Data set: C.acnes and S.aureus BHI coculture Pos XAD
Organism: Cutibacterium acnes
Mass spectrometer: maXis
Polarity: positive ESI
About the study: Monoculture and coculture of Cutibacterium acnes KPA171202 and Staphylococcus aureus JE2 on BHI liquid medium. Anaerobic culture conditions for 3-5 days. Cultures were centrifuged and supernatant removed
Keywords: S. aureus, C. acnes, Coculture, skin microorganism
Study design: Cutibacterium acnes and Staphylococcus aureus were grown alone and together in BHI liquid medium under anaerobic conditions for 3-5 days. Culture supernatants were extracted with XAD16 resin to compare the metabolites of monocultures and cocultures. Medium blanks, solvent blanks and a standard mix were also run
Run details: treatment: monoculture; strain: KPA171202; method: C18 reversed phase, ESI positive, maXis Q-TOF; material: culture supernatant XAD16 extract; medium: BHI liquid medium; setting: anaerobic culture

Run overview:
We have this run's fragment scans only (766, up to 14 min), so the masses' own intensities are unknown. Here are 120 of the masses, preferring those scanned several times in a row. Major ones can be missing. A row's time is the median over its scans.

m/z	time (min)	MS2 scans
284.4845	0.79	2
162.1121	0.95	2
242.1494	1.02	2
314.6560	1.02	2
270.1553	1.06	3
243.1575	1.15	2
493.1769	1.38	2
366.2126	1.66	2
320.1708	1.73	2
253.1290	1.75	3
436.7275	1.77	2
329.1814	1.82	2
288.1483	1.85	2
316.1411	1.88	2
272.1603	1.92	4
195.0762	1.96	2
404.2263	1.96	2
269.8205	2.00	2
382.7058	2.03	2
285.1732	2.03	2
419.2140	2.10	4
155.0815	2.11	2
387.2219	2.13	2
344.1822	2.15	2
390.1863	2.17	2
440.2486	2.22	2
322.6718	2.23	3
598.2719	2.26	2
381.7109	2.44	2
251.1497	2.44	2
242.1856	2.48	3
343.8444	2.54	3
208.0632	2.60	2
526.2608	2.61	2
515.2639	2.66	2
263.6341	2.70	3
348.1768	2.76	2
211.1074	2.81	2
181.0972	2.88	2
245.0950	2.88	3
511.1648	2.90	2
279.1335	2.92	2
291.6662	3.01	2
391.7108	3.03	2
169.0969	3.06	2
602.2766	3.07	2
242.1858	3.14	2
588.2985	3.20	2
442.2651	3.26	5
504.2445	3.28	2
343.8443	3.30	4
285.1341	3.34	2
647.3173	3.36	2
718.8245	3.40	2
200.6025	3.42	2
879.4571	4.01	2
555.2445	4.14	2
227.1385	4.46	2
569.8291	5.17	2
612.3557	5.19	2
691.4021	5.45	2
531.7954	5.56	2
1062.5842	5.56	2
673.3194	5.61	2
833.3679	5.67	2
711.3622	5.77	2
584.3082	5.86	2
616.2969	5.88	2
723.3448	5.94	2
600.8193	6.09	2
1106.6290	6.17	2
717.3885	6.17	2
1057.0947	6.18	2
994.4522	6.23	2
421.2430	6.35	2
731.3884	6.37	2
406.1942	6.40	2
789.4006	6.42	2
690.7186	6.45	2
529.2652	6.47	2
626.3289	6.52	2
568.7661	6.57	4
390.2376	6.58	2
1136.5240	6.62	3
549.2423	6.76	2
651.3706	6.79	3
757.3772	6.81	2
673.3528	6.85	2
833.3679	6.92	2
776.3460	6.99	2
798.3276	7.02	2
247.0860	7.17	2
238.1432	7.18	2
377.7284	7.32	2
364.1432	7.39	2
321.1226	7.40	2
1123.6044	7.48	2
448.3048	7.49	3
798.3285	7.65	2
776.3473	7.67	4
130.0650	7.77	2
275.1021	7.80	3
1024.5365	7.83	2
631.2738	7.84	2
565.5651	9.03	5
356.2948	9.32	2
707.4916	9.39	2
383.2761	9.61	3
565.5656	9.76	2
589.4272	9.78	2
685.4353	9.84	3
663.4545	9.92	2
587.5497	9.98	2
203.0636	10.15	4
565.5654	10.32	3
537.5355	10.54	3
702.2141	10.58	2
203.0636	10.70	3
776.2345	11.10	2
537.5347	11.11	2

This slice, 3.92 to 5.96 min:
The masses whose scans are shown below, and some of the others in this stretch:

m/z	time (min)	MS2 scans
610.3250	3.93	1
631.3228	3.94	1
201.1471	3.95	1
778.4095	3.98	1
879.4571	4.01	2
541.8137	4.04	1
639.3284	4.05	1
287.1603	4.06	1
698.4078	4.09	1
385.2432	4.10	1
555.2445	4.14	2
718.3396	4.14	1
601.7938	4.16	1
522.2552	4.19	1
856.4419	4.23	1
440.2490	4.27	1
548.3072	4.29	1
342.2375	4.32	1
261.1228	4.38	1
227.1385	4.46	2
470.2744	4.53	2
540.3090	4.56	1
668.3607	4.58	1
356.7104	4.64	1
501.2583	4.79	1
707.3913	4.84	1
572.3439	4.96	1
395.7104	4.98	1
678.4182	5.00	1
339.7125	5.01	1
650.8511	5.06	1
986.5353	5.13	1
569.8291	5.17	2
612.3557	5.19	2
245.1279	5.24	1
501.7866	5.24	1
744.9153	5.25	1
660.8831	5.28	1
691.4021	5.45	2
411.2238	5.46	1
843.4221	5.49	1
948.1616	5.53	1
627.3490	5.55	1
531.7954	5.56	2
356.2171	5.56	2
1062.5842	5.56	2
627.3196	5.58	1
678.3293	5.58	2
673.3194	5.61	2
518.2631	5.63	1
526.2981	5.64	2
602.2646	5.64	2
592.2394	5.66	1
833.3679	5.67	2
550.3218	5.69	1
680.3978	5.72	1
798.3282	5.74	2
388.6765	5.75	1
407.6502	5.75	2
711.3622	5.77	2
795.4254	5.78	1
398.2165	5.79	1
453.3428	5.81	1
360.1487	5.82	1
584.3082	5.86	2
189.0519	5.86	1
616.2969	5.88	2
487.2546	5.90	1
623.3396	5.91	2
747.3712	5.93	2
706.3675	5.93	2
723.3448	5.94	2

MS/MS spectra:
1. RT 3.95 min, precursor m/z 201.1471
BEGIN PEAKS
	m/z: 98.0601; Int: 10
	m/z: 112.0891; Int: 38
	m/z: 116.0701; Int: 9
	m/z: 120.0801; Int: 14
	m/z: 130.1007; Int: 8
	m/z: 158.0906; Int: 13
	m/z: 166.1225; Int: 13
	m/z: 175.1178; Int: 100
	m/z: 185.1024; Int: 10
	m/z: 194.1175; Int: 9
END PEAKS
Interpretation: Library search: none. Formula: undetermined.

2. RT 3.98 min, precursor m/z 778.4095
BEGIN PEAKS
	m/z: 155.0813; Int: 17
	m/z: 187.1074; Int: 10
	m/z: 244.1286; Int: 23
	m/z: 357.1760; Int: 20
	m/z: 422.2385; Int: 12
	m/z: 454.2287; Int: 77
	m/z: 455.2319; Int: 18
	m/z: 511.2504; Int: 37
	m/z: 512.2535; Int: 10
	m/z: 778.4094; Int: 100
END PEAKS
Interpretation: C35H56N9O11+; most likely C35H55N9O11 as [M+H]+. No structure assigned.
Peaks: m/z 778.4094 precursor; m/z 187.1074 C8H15N2O3+; m/z 155.0813 C7H11N2O2+
Possible structures for C35H55N9O11 [M+H]+ (probability): CC(C)CC(NC(=O)C1CCCN1C(=O)CN)C(=O)NCC(=O)N1CCCC1C(=O)N1CC(O)CC1C(=O)NCC(=O)N1CCCC1C(=O)NC(C)C(=O)O (in silico): 0.11; not listed: 0.89

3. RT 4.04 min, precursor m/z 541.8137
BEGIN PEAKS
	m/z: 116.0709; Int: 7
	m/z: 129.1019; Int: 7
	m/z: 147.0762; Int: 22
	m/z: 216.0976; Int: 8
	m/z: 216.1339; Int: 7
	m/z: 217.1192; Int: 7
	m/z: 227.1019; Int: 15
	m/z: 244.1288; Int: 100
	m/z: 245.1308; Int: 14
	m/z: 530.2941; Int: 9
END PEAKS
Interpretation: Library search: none. Formula: undetermined. Small ions: 147.0762 C5H11N2O3+, 116.0709 C5H10NO2+.

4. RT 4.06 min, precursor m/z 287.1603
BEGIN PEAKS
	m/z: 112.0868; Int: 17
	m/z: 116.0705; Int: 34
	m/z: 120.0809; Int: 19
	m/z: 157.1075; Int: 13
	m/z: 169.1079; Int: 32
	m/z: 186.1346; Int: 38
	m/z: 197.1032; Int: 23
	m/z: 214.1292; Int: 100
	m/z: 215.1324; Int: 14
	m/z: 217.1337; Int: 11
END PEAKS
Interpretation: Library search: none. Formula: undetermined. Small ions: 120.0809 C8H10N+, 116.0705 C5H10NO2+. Commonly read as 120.0809 (phenylalanine immonium), though other structures fit.

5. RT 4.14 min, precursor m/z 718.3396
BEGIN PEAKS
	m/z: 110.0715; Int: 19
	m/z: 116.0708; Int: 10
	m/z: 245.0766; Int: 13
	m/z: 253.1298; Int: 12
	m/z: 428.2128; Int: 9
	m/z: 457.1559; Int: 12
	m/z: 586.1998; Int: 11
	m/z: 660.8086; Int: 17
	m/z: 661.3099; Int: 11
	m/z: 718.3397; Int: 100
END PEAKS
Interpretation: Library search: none. Formula: undetermined. Small ions: 116.0708 C5H10NO2+.

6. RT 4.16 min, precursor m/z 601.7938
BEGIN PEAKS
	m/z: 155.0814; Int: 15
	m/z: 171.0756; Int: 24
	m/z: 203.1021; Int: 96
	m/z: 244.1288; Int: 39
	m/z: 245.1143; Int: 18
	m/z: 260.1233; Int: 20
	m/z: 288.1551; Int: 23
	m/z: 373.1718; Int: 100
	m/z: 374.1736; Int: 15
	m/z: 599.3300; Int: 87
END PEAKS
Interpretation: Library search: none. Formula: undetermined. Small ions: 171.0756 C7H11N2O3+.

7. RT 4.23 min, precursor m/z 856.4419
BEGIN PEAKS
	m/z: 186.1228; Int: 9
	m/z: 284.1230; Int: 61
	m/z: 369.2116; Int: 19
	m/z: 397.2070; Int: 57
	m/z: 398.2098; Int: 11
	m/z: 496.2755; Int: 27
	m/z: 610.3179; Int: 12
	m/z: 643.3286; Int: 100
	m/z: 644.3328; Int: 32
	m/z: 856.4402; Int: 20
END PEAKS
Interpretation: C37H62N9O14+; most likely C37H61N9O14 as [M+H]+. No structure assigned. Likely class: Carboxylic acids and derivatives.
Peaks: m/z 856.4402 precursor; m/z 284.1230 C12H18N3O5+; m/z 186.1228 C8H16N3O2+
Possible structures for C37H61N9O14 [M+H]+ (probability): CCC(C)C(NC(=O)C(CCC(=O)O)NC(=O)CNC(=O)C1CCCN1C(=O)C(NC(=O)C(N)CC(N)=O)C(C)C)C(=O)NC(C(=O)NC(CCC(=O)O)C(=O)O)C(C)C (in silico): 0.07; CC(C)CC(NC(=O)C(CCC(=O)O)NC(=O)CNC(=O)C1CCCN1C(=O)C(NC(=O)C(N)CC(N)=O)C(C)C)C(=O)NC(C(=O)NC(CCC(=O)O)C(=O)O)C(C)C (in silico): 0.04; not listed: 0.89

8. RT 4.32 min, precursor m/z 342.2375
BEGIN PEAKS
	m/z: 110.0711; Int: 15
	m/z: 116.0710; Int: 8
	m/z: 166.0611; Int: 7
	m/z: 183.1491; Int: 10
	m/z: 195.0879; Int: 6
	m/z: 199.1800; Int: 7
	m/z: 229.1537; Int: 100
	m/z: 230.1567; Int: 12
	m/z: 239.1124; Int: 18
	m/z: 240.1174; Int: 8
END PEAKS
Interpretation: [M+H]+ of C17H31N3O4; probably diprotin A, CCC(C)C(N)C(=O)N1CCCC1C(=O)NC(C(=O)O)C(C)CC or a near isomer.
Peaks: m/z 229.1537 C11H21N2O3+; m/z 199.1800 C11H23N2O+; m/z 183.1491 C10H19N2O+; m/z 166.0611 C7H8N3O2+; m/z 116.0710 C5H10NO2+; m/z 110.0711 C5H8N3+
Possible structures for C17H31N3O4 [M+H]+ (probability): diprotin A, CCC(C)C(N)C(=O)N1CCCC1C(=O)NC(C(=O)O)C(C)CC: 0.14; Leu-Pro-Ile, CCC(C)C(NC(=O)C1CCCN1C(=O)C(N)CC(C)C)C(=O)O: 0.03; not listed: 0.83

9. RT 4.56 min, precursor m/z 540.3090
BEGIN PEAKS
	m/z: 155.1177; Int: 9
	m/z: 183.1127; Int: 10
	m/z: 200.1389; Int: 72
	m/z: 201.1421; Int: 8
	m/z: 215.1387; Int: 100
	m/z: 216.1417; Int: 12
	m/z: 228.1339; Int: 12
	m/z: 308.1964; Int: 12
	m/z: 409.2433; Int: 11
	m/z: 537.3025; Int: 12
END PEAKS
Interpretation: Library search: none. Formula candidates: C27H46N3O6S+ 0.45.

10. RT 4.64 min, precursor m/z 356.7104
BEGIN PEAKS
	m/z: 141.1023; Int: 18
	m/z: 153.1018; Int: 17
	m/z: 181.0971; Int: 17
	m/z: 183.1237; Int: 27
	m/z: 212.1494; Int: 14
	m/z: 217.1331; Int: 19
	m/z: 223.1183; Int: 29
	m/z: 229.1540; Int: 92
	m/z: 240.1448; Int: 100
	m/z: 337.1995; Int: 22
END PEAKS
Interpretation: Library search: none. Formula: undetermined. Small ions: 141.1023 C7H13N2O+.

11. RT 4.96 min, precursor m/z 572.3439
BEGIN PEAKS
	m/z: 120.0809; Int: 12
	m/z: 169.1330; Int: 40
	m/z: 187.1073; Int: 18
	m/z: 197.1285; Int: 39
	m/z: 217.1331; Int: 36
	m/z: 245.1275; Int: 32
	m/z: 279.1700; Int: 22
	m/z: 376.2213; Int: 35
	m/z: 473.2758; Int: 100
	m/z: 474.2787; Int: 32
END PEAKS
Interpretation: [M+H]+ of C30H45N5O6; a weak lead is CC(C)CC(NC(=O)C(Cc1ccccc1)NC(=O)C1CCCN1C(=O)C1CCCN1C(=O)C(N)C(C)C)C(=O)O or something close to it. Likely class: Polypeptides.
Peaks: m/z 473.2758 C25H37N4O5+ (C5H9NO lost); m/z 376.2213 C20H30N3O4+; m/z 279.1700 C15H23N2O3+; m/z 245.1275 C14H17N2O2+; m/z 217.1331 C13H17N2O+; m/z 197.1285 C10H17N2O2+; m/z 187.1073 C8H15N2O3+; m/z 169.1330 C9H17N2O+; m/z 120.0809 C8H10N+
Possible structures for C30H45N5O6 [M+H]+ (probability): CC(C)CC(NC(=O)C(Cc1ccccc1)NC(=O)C1CCCN1C(=O)C1CCCN1C(=O)C(N)C(C)C)C(=O)O: 0.30; CCC(C)C(NC(=O)C(Cc1ccccc1)NC(=O)C1CCCN1C(=O)C1CCCN1C(=O)C(N)C(C)C)C(=O)O (in silico): 0.03; not listed: 0.67

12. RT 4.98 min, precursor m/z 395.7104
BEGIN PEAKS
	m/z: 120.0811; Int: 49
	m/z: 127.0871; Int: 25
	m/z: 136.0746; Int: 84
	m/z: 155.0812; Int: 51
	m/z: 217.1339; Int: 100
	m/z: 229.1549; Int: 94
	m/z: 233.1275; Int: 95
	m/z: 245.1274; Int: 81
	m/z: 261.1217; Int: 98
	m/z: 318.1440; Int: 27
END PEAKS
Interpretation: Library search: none. Formula: undetermined. Small ions: 127.0871 C6H11N2O+, 120.0811 C8H10N+. Commonly read as 120.0811 (phenylalanine immonium), though other structures fit.

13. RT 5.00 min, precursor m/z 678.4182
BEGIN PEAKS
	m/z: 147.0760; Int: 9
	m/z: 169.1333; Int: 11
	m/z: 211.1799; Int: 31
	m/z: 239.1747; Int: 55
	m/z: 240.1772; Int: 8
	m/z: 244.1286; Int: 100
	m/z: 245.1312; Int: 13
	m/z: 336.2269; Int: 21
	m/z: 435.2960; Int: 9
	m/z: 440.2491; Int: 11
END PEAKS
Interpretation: Tentative composition C33H56N7O8+.
Peaks: m/z 440.2491 C20H34N5O6+; m/z 336.2269 C18H30N3O3+; m/z 239.1747 C13H23N2O2+; m/z 211.1799 C12H23N2O+; m/z 169.1333 C9H17N2O+; m/z 147.0760 C5H11N2O3+

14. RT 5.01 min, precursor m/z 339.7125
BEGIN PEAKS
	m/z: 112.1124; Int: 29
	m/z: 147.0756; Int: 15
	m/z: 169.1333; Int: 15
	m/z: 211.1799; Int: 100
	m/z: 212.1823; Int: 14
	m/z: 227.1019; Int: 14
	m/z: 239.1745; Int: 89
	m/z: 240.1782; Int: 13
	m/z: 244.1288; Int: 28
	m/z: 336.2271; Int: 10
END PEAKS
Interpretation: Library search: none. Formula: undetermined. Small ions: 112.1124 C7H14N+.

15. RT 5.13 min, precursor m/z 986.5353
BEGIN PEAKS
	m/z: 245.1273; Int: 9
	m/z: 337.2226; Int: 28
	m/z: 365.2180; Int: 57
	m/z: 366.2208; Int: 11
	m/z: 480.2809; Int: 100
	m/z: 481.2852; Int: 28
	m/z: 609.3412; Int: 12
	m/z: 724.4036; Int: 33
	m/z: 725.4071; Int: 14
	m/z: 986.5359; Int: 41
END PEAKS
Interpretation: [M+H]+ of C51H71N9O11; a weak lead is CCC(C)C(NC(=O)C1CCCN1C(=O)CNC(=O)C1CCCN1C(=O)C(Cc1ccccc1)NC(=O)C1CCCN1C(=O)C(Cc1ccc(O)cc1)NC(=O)C(N)C(C)C)C(=O)N1CCCC1C(=O)O or something close to it. Likely class: Carboxylic acids and derivatives.
Peaks: m/z 986.5359 precursor; m/z 245.1273 C14H17N2O2+

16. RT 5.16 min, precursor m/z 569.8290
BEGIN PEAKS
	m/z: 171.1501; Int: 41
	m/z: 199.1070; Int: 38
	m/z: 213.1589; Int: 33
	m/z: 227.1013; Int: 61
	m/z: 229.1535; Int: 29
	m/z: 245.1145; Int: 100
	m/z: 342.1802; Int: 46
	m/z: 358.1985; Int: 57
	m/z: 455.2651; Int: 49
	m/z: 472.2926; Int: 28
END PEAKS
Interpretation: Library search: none. Formula: undetermined.

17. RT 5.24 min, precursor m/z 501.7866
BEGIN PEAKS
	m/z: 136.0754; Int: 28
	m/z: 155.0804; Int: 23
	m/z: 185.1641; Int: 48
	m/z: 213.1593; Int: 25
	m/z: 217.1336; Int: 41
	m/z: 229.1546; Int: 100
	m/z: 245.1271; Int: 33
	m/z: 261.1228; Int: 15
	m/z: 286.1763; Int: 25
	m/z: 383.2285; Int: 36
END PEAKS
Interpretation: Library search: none. Formula: undetermined.

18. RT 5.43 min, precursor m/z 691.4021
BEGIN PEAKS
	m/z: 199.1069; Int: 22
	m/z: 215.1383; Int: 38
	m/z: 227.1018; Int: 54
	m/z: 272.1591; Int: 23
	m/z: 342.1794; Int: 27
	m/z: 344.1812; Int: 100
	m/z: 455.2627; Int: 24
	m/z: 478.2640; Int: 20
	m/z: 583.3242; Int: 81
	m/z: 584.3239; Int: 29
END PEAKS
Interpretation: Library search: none. Formula: undetermined.

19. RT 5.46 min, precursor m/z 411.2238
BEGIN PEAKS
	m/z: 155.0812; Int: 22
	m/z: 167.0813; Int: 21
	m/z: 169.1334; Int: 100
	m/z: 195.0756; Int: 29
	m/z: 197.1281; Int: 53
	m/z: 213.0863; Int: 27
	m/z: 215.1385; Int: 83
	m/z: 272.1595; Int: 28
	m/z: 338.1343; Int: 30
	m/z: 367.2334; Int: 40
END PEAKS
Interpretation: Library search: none. Formula: undetermined. Losses from the precursor: CO2 to 367.2334.

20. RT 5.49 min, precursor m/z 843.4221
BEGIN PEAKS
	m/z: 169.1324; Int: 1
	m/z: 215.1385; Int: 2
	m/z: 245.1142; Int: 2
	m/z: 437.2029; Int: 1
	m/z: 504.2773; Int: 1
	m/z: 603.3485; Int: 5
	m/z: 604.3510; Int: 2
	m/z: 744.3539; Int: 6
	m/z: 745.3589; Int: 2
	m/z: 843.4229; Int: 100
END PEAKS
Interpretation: C38H60N8NaO12+; most likely C38H60N8O12 as [M+Na]+. No structure assigned. This ion alone may not settle the call.
Peaks: m/z 843.4229 precursor; m/z 215.1385 C10H19N2O3+; m/z 169.1324 C9H17N2O+

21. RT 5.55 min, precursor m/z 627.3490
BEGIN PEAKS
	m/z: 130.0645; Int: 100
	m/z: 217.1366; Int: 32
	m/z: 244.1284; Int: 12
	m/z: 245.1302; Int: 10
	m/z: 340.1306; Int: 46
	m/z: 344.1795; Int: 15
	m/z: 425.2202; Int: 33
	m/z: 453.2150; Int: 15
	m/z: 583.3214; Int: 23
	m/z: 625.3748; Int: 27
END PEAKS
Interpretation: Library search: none. Formula: undetermined. Small ions: 130.0645 C9H8N+. Commonly read as 130.0645 (indole methylene), though other structures fit.

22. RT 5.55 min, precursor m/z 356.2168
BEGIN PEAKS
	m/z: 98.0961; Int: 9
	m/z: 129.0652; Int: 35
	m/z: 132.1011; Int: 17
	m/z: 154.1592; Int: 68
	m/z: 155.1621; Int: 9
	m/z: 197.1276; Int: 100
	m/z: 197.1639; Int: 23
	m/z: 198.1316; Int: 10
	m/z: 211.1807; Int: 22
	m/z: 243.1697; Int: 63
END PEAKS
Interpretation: Tentative composition C17H30N3O5+.
Peaks: m/z 243.1697 C12H23N2O3+; m/z 211.1807 C12H23N2O+; m/z 197.1639 C11H21N2O+; m/z 197.1276 C10H17N2O2+; m/z 154.1592 C10H20N+; m/z 132.1011 C6H14NO2+; m/z 129.0652 C5H9N2O2+; m/z 98.0961 C6H12N+

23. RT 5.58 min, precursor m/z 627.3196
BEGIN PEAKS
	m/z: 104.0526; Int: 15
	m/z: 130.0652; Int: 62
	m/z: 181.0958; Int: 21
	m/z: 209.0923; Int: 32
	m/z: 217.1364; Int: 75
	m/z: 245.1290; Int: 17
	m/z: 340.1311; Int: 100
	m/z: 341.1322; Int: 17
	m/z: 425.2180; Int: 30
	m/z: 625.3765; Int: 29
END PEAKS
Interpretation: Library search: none. Formula: undetermined. Small ions: 130.0652 C9H8N+. Commonly read as 130.0652 (indole methylene), though other structures fit.

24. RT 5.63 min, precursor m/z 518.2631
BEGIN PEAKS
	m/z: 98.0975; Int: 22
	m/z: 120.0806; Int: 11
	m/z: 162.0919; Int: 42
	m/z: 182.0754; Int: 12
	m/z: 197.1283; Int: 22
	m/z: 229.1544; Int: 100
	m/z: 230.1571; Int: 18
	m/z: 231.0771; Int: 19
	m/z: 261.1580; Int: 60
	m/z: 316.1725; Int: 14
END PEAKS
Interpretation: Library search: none. Formula: undetermined. Small ions: 120.0806 C8H10N+.

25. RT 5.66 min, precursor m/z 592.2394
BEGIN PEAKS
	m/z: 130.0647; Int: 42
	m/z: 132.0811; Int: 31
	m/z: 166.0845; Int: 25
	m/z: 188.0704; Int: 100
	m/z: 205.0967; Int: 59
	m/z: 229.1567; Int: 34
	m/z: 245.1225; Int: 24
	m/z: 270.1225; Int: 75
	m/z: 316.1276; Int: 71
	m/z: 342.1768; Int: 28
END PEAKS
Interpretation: Tentative composition C30H34N5O8+.
Peaks: m/z 342.1768 C14H24N5O5+; m/z 316.1276 C16H18N3O4+; m/z 270.1225 C15H16N3O2+; m/z 245.1225 C9H17N4O4+; m/z 229.1567 C14H19N3+•; m/z 205.0967 C11H13N2O2+; m/z 188.0704 C11H10NO2+; m/z 166.0845 C7H10N4O+•; m/z 132.0811 C9H10N+; m/z 130.0647 C9H8N+
Possible structures (probability): O=C(O)CCC(NC(=O)C(Cc1c[nH]c2ccccc12)NC(=O)C1CCC(=O)N1)C(=O)NC(Cc1ccccc1)C(=O)O as [M+H]+ (in silico): 0.06; NC(CCC(=O)O)C(=O)NC(Cc1c[nH]c2ccccc12)C(=O)NC(CCC(=O)O)C(=O)NC(Cc1ccccc1)C(=O)O as [M+H-H2O]+ (in silico): 0.04; not listed: 0.90

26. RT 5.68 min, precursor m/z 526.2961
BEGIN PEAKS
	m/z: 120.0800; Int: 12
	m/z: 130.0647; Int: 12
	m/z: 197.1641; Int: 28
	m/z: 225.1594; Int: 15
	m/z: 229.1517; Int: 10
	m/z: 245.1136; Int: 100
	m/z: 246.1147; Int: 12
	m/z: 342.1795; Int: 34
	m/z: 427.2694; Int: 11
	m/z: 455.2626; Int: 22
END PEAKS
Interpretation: Tentative composition C23H40N7O7+. The call may need more than this one scan.
Peaks: m/z 455.2626 C20H35N6O6+ (C3H5NO lost); m/z 342.1795 C16H26N2O6+•; m/z 225.1594 C12H21N2O2+; m/z 197.1641 C11H21N2O+; m/z 130.0647 C9H8N+; m/z 120.0800 C8H10N+
Possible structures for C23H39N7O7 [M+H]+ (probability): NCCCCC(NC(=O)CNC(=O)C1CCCN1)C(=O)N1CCCC1C(=O)NC(CCC(N)=O)C(=O)O (in silico): 0.12; not listed: 0.88

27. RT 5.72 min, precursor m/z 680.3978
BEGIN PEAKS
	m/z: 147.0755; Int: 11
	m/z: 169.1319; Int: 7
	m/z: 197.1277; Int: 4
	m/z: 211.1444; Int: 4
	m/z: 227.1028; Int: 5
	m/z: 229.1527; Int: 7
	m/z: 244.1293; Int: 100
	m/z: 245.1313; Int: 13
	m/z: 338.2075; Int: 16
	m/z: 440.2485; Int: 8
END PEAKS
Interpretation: C32H54N7O9+; most likely C32H53N7O9 as [M+H]+. No structure assigned.
Peaks: m/z 197.1277 C10H17N2O2+; m/z 147.0755 C5H11N2O3+

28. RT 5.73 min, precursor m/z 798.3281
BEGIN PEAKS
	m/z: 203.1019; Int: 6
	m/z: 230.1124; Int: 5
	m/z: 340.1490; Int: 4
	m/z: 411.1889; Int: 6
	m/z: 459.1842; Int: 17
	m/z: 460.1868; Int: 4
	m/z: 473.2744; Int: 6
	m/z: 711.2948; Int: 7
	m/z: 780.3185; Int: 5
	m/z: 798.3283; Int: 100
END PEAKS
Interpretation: Tentative composition C35H49N7NaO13+.
Peaks: m/z 798.3283 precursor; m/z 780.3185 C35H47N7NaO12+ (H2O lost)

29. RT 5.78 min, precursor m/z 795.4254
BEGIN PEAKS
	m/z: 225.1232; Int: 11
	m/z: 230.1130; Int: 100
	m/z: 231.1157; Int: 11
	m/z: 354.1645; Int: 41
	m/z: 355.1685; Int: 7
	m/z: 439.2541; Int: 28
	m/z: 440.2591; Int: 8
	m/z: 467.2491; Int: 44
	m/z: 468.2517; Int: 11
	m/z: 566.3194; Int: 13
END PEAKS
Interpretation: C36H59N8O12+; most likely C36H58N8O12 as [M+H]+. No structure assigned.
Peaks: m/z 230.1130 C9H16N3O4+; m/z 225.1232 C11H17N2O3+
Possible structures for C36H58N8O12 [M+H]+ (probability): CCC(C)C(NC(=O)C(CCC(=O)O)NC(=O)C(CC(C)C)NC(=O)C1CCC(=O)N1)C(=O)NC(C(=O)N1CCCC1C(=O)NC(CC(N)=O)C(=O)O)C(C)C (in silico): 0.08; CCC(C)C(NC(=O)C1CCC(=O)N1)C(=O)NC(CCC(=O)O)C(=O)NC(C(=O)NC(C(=O)N1CCCC1C(=O)NC(CC(N)=O)C(=O)O)C(C)C)C(C)CC (in silico): 0.03; not listed: 0.89

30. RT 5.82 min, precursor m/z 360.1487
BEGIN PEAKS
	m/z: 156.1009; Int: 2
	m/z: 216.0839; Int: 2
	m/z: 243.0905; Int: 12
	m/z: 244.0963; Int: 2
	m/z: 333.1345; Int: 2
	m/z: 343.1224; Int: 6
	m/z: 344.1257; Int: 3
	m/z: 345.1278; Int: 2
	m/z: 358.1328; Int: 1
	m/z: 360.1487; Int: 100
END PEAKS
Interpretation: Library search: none. Formula candidates: C19H23ClN3O2+ 0.15; C15H27N3O3PS+ 0.10. Losses from the precursor: NH3 to 343.1224.

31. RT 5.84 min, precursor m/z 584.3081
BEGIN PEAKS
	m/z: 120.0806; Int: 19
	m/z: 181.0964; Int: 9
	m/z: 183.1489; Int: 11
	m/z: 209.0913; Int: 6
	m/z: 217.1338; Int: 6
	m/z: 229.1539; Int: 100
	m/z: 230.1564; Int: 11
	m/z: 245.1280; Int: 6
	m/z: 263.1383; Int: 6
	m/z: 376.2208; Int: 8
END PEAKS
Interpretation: C30H42N5O7+; most likely C30H41N5O7 as [M+H]+. No structure assigned. Likely class: Polypeptides.
Peaks: m/z 263.1383 C14H19N2O3+; m/z 245.1280 C14H17N2O2+; m/z 229.1539 C11H21N2O3+; m/z 217.1338 C13H17N2O+; m/z 209.0913 C10H13N2O3+; m/z 183.1489 C10H19N2O+; m/z 181.0964 C9H13N2O2+; m/z 120.0806 C8H10N+

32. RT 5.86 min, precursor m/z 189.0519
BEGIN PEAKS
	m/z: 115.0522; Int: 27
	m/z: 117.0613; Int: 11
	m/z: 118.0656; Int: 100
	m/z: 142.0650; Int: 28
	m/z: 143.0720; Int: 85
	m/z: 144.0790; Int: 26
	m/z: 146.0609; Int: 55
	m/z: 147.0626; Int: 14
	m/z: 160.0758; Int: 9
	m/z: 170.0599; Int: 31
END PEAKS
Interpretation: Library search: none. Formula: undetermined. Losses from the precursor: C2H2O3 to 115.0522.

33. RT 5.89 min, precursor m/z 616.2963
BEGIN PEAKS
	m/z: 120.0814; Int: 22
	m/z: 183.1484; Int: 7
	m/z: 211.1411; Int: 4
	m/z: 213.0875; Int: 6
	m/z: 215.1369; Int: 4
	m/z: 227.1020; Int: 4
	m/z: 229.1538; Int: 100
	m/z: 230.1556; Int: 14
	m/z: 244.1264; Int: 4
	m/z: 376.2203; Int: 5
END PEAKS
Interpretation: C30H42N5O9+; most likely C30H41N5O9 as [M+H]+. No structure assigned.
Peaks: m/z 229.1538 C11H21N2O3+; m/z 227.1020 C10H15N2O4+; m/z 213.0875 C9H13N2O4+; m/z 211.1411 C6H19N4O4+; m/z 183.1484 C10H19N2O+; m/z 120.0814 C8H10N+
Possible structures for C30H41N5O9 [M+H]+ (probability): CCC(C)C(NC(=O)C1CCCN1C(=O)C(Cc1ccccc1)NC(=O)C(CCC(=O)O)NC(=O)C1CCC(=O)N1)C(=O)O (in silico): 0.07; CC(C)CC(NC(=O)C1CCCN1C(=O)C(Cc1ccccc1)NC(=O)C(CCC(=O)O)NC(=O)C1CCC(=O)N1)C(=O)O (in silico): 0.04; not listed: 0.89

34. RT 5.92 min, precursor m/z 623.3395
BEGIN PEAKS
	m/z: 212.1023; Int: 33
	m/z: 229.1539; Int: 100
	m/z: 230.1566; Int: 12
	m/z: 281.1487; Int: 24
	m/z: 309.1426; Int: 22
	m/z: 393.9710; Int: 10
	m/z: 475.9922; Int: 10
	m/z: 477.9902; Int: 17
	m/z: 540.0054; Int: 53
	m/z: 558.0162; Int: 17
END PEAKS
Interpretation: Tentative composition C29H47N6O9+.
Peaks: m/z 229.1539 C11H21N2O3+; m/z 212.1023 C9H14N3O3+

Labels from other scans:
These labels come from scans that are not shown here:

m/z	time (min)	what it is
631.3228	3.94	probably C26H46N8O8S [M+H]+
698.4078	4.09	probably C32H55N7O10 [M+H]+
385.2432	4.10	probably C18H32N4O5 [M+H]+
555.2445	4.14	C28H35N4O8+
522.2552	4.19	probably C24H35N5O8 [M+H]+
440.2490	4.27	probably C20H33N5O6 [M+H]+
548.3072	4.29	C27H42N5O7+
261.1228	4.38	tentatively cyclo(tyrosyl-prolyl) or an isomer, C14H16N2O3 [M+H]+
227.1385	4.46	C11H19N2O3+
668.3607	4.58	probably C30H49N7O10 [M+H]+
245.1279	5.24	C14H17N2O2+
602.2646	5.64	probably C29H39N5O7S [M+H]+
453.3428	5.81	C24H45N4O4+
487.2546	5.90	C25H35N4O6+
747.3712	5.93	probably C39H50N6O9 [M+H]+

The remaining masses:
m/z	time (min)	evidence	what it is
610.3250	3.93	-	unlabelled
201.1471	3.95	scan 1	unlabelled
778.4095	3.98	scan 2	probably C35H55N9O11 [M+H]+
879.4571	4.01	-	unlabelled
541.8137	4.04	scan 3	unlabelled
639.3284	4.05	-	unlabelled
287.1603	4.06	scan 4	unlabelled
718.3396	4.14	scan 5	unlabelled
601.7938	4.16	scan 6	unlabelled
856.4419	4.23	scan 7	probably C37H61N9O14 [M+H]+
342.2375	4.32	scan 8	likely diprotin A or an isomer, C17H31N3O4 [M+H]+
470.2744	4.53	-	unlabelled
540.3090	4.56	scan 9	unlabelled
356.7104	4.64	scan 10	unlabelled
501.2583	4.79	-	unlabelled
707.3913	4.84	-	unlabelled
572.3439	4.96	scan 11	tentatively CC(C)CC(NC(=O)C(Cc1ccccc1)NC(=O)C1CCCN1C(=O)C1CCCN1C(=O)C(N)C(C)C)C(=O)O or an isomer, C30H45N5O6 [M+H]+
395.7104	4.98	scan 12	unlabelled
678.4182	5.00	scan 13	tentatively C33H56N7O8+
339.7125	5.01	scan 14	unlabelled
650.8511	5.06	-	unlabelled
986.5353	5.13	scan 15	tentatively CCC(C)C(NC(=O)C1CCCN1C(=O)CNC(=O)C1CCCN1C(=O)C(Cc1ccccc1)NC(=O)C1CCCN1C(=O)C(Cc1ccc(O)cc1)NC(=O)C(N)C(C)C)C(=O)N1CCCC1C(=O)O or an isomer, C51H71N9O11 [M+H]+
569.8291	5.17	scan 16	unlabelled
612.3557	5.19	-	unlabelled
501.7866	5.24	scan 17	unlabelled
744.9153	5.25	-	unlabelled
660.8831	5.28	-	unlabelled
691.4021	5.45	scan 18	unlabelled
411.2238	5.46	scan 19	unlabelled
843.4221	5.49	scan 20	probably C38H60N8O12 [M+Na]+
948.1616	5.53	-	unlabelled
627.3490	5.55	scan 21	unlabelled
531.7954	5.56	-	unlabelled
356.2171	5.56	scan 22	tentatively C17H30N3O5+
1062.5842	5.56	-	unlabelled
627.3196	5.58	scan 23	unlabelled
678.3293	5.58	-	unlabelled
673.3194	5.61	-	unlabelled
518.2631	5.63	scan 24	unlabelled
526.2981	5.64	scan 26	tentatively C23H40N7O7+
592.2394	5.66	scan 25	tentatively C30H34N5O8+
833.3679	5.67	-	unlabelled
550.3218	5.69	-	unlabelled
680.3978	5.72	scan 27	probably C32H53N7O9 [M+H]+
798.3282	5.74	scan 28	tentatively C35H49N7NaO13+
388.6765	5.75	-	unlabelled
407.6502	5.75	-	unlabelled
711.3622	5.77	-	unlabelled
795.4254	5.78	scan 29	probably C36H58N8O12 [M+H]+
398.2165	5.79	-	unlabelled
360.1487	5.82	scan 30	unlabelled
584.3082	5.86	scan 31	probably C30H41N5O7 [M+H]+
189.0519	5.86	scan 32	unlabelled
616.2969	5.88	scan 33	probably C30H41N5O9 [M+H]+
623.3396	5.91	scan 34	tentatively C29H47N6O9+
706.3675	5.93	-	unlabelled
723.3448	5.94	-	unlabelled